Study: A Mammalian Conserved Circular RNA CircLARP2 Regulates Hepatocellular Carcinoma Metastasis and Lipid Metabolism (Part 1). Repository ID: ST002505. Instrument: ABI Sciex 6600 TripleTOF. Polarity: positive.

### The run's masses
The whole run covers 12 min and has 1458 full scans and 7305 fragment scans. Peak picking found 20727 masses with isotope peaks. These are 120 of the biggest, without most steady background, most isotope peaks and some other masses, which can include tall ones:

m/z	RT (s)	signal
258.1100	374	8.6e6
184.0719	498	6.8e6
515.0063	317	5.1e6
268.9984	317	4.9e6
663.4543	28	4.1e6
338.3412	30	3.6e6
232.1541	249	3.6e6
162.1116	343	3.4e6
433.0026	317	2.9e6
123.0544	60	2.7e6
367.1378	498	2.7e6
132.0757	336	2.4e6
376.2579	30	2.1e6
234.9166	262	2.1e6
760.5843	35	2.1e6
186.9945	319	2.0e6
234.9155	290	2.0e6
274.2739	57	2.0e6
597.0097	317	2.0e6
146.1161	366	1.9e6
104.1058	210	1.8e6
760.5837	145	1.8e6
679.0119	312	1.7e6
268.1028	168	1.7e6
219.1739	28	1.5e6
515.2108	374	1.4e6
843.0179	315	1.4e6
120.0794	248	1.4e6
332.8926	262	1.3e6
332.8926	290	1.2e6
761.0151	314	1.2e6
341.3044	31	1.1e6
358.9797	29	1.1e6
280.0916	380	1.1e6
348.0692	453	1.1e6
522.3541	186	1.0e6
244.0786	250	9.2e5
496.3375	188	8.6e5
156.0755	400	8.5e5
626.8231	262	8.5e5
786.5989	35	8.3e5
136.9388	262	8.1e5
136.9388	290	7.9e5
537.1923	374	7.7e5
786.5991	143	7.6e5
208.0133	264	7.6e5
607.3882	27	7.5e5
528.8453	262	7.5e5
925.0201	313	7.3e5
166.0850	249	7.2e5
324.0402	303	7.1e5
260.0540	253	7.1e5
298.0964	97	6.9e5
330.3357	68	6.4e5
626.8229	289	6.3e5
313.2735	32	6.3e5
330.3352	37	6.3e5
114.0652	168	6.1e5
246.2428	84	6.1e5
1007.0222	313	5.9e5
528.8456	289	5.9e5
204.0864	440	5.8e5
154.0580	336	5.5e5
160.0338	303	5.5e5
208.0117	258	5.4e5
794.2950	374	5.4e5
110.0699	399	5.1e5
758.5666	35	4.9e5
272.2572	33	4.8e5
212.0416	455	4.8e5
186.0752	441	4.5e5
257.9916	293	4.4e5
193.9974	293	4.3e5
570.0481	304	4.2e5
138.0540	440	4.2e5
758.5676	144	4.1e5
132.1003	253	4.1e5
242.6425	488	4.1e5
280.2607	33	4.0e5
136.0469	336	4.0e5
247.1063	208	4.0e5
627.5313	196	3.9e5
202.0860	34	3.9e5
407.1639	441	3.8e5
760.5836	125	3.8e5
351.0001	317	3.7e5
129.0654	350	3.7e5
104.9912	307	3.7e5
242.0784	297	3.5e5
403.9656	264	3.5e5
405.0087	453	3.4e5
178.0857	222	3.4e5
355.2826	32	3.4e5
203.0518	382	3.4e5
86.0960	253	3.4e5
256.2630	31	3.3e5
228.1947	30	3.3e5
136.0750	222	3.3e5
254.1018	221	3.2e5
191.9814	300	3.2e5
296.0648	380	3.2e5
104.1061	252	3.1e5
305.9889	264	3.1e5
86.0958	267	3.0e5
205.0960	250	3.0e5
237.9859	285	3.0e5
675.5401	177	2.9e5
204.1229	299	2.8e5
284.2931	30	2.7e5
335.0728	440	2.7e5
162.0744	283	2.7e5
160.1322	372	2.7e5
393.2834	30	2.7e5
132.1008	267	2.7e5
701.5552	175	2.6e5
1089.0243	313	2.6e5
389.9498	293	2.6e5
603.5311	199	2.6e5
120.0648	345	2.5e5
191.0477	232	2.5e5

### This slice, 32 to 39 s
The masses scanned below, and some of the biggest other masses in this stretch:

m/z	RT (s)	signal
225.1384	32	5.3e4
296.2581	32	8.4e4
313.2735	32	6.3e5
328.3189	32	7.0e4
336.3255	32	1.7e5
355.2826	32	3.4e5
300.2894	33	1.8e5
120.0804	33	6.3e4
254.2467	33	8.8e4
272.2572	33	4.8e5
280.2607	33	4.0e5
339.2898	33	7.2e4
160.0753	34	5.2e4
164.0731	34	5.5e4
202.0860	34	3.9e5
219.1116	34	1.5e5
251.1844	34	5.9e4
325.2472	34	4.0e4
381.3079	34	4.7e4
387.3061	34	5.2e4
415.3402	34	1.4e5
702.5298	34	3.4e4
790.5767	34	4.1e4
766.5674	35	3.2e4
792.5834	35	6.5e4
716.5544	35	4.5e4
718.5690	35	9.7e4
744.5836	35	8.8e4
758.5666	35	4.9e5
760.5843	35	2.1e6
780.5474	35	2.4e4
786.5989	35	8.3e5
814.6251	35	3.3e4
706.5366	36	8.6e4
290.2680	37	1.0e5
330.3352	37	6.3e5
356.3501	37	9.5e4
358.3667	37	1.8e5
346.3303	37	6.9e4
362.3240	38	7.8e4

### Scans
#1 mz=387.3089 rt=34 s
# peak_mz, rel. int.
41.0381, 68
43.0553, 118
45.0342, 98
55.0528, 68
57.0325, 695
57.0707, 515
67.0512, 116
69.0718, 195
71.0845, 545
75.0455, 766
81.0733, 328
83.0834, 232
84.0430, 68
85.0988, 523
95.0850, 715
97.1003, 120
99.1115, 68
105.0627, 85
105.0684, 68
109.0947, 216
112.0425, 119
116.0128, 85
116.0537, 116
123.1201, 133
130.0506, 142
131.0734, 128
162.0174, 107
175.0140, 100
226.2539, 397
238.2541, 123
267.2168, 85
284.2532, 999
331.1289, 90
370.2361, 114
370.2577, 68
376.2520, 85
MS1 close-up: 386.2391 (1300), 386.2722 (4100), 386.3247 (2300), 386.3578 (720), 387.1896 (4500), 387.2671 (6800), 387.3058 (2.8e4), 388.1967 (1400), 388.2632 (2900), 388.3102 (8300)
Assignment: Small ions: 97.1003 C7H13+, 71.0845 C5H11+, 57.0707 C4H9+, 57.0325 C3H5O+, 55.0528 C4H7+, 45.0342 C2H5O+, 43.0553 C3H7+, 41.0381 C3H5+.

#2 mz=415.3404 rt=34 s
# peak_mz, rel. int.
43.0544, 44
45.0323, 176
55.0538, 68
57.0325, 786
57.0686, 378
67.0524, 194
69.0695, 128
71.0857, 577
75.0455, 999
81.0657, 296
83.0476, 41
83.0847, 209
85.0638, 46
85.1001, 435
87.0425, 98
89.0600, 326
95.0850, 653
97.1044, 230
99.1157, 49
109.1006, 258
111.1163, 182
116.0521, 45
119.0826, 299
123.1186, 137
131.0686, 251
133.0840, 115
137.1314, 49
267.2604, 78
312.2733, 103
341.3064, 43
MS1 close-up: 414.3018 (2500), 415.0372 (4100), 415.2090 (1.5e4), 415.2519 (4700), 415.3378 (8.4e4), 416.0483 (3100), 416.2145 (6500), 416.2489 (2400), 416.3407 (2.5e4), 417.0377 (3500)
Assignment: Composition C24H47O5+; not identified further. Confidence 0.99. Likely class: Glycerolipids.
Peaks: 341.3064 C21H41O3+ (loss of C3H6O2); 137.1314 C10H17+; 131.0686 C6H11O3+; 111.1163 C8H15+; 109.1006 C8H13+; 99.1157 C7H15+; 95.0850 C7H11+; 87.0425 C4H7O2+; 85.1001 C6H13+; 85.0638 C5H9O+; 83.0847 C6H11+; 83.0476 C5H7O+; 71.0857 C5H11+; 69.0695 C5H9+; 57.0686 C4H9+; 57.0325 C3H5O+; 55.0538 C4H7+; 45.0323 C2H5O+; 43.0544 C3H7+

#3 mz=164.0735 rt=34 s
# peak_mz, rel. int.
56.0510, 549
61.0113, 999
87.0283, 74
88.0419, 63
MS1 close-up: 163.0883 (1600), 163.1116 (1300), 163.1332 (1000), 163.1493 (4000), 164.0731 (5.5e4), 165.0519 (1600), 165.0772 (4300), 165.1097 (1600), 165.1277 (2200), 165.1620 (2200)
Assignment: Composition C6H14NO2S+; not identified further. Confidence 0.99.
Peaks: 61.0113 C2H5S+ (loss of C4H9NO2)

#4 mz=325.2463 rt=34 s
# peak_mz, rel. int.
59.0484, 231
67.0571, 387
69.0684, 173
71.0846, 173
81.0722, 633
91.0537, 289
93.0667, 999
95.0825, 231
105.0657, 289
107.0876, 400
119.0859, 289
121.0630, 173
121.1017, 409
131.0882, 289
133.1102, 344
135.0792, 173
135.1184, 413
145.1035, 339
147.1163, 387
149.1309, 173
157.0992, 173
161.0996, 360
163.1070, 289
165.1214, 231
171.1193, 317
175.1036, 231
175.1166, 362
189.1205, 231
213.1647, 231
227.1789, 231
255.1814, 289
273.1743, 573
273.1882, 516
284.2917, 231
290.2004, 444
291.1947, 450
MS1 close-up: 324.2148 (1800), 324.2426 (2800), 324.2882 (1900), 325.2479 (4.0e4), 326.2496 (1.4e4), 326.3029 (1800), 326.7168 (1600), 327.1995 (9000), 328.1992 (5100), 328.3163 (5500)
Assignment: Small ions: 121.1017 C9H13+, 119.0859 C9H11+, 71.0846 C5H11+, 69.0684 C5H9+, 59.0484 C3H7O+.

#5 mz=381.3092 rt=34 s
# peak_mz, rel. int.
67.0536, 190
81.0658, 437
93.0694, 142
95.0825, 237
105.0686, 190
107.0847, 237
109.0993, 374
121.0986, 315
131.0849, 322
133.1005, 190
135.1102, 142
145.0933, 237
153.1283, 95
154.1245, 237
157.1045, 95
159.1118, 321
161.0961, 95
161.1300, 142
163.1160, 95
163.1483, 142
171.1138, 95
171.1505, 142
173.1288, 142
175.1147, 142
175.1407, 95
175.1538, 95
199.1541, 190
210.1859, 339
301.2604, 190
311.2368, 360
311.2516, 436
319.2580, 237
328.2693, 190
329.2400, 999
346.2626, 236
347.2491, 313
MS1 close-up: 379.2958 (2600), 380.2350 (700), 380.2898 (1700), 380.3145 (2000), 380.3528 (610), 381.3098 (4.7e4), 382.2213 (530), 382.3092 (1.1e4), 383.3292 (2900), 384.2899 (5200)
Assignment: Best ion formula, uncertain: C22H41N2O3+. The call may need more than this one scan.

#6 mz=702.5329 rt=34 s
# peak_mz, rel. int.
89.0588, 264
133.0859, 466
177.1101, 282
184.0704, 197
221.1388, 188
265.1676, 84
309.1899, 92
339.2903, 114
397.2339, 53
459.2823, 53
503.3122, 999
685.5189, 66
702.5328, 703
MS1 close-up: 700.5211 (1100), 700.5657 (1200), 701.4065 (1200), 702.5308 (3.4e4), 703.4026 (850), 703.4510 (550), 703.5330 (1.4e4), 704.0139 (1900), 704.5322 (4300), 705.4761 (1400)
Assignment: Best ion formula, uncertain: C35H76NO12+.

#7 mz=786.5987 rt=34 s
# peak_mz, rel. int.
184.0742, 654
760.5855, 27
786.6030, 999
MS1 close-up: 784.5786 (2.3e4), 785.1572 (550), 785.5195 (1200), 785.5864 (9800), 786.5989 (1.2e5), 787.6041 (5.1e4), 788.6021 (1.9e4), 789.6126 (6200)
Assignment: Best ion formula, uncertain: C44H85NO8P+. Confidence 0.81. Likely class: Glycerophospholipids.
Peaks: 786.6030 precursor; 760.5855 C42H83NO8P+ (loss of C2H2)

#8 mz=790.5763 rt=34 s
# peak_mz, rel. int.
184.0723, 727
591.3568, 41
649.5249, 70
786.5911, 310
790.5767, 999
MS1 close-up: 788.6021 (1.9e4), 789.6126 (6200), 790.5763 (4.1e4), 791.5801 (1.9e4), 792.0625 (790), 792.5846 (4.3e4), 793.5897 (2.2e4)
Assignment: [M+H]+ of PC O-38:7, C46H80NO7P (rule-based lipid annotation).
Peaks: 790.5767 precursor; 184.0723 C5H15NO4P+

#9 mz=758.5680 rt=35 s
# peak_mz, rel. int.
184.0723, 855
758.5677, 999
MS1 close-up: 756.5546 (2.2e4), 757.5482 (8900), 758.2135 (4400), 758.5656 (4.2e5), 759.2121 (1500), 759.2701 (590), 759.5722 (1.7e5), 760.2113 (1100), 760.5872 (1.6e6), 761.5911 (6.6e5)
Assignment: Likely formula C42H80NO8P ([M+H]+, ion C42H81NO8P+). Confidence 0.93. Likely class: Glycerophospholipids.
Peaks: 758.5677 precursor; 184.0723 C5H15NO4P+

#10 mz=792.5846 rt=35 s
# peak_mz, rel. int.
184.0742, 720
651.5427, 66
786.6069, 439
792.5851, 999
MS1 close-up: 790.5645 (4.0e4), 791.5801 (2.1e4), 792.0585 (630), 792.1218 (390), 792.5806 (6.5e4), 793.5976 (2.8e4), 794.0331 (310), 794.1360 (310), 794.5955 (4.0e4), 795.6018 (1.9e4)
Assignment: ether phosphatidylcholine; PC O-38:6; C46H82NO7P; [M+H]+.
Peaks: 792.5851 precursor; 651.5427 C40H76O4P+ (loss of C6H7NO3)

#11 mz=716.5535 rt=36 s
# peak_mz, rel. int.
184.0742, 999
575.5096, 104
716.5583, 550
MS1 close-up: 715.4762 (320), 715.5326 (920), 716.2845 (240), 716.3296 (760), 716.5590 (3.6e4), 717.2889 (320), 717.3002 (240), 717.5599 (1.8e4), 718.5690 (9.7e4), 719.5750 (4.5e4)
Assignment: Likely the lipid PC O-32:2 (C40H78NO7P, [M+H]+). Confidence 0.81.

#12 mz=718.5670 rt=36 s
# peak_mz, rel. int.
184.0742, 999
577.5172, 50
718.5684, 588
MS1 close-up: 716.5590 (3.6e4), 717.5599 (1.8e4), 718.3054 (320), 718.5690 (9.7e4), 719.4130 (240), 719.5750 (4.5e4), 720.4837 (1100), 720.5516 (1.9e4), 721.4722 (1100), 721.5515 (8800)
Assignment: Likely the lipid PC O-32:1 (C40H80NO7P, [M+H]+). Confidence 0.72.
Peaks: 718.5684 precursor; 577.5172 C37H69O4+

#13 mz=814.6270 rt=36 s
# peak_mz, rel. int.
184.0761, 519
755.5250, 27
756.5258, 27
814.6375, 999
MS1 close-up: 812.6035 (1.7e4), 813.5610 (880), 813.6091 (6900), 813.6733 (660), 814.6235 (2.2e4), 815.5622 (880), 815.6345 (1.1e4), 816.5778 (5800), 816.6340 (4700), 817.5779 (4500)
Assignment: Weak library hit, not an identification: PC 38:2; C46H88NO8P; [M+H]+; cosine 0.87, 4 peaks.

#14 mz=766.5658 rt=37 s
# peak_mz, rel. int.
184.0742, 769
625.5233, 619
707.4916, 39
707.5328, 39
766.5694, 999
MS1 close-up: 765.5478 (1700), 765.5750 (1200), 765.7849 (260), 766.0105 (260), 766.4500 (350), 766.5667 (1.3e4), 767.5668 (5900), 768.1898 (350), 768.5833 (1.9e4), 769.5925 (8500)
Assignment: Composition C44H81NO7P+; not identified further. Confidence 0.93. Likely class: Glycerophospholipids. This scan alone may not settle the call.
Peaks: 766.5694 precursor; 707.5328 C42H76O6P+ (loss of C2H5NO); 625.5233 C41H69O4+

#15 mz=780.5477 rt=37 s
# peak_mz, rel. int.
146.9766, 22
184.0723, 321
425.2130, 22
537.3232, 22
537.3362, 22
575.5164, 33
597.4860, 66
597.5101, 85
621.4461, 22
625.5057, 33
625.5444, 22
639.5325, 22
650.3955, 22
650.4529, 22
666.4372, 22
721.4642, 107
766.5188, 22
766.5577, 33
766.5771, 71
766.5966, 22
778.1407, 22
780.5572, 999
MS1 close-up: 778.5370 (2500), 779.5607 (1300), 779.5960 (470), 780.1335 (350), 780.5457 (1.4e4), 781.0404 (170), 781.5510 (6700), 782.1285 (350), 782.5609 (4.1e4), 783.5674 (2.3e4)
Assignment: Comes out with scan 9, and the two masses fit one molecule, C42H80NO8P, as [M+H]+ there and [M+Na]+ here. That would make the ion C42H80NNaO8P+.
Peaks: 780.5572 precursor; 650.4529 C35H66NNaO6P+ (loss of C7H14O2)

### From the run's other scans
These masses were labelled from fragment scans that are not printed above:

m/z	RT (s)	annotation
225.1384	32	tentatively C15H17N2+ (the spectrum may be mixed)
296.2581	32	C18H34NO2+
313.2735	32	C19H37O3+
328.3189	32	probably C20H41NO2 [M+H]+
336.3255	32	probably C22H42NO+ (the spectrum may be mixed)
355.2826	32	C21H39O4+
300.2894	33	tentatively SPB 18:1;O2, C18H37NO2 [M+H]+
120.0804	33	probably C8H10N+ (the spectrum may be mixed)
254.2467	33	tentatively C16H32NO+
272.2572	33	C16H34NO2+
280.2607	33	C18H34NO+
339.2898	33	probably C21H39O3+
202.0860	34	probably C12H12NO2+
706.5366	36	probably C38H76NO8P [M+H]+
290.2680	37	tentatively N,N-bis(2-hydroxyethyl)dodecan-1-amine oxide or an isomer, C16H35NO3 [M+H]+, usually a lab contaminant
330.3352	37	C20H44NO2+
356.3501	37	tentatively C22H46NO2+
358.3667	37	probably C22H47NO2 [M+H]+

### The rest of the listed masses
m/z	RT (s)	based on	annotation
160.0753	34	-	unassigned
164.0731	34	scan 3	C6H14NO2S+
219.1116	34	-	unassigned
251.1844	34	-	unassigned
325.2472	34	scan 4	unassigned
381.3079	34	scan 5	tentatively C22H41N2O3+
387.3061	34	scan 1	unassigned
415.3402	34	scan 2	C24H47O5+
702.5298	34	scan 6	tentatively C35H76NO12+, in a PEG-type series, so probably a contaminant
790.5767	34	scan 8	PC O-38:7, C46H80NO7P [M+H]+
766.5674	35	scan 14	probably C44H81NO7P+
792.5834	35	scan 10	PC O-38:6, C46H82NO7P [M+H]+
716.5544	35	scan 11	likely PC O-32:2, C40H78NO7P [M+H]+
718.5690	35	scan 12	likely PC O-32:1, C40H80NO7P [M+H]+
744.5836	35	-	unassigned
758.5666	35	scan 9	probably C42H80NO8P [M+H]+
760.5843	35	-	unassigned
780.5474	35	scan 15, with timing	probably [M+Na]+ of the molecule that gives 758.5666 (C42H80NO8P)
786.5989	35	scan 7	tentatively C44H85NO8P+
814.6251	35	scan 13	unassigned
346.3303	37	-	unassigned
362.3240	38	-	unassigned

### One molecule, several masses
- At 35 s, 2 masses probably come from one molecule, C42H80NO8P: 758.5666 [M+H]+ and 780.5474 [M+Na]+.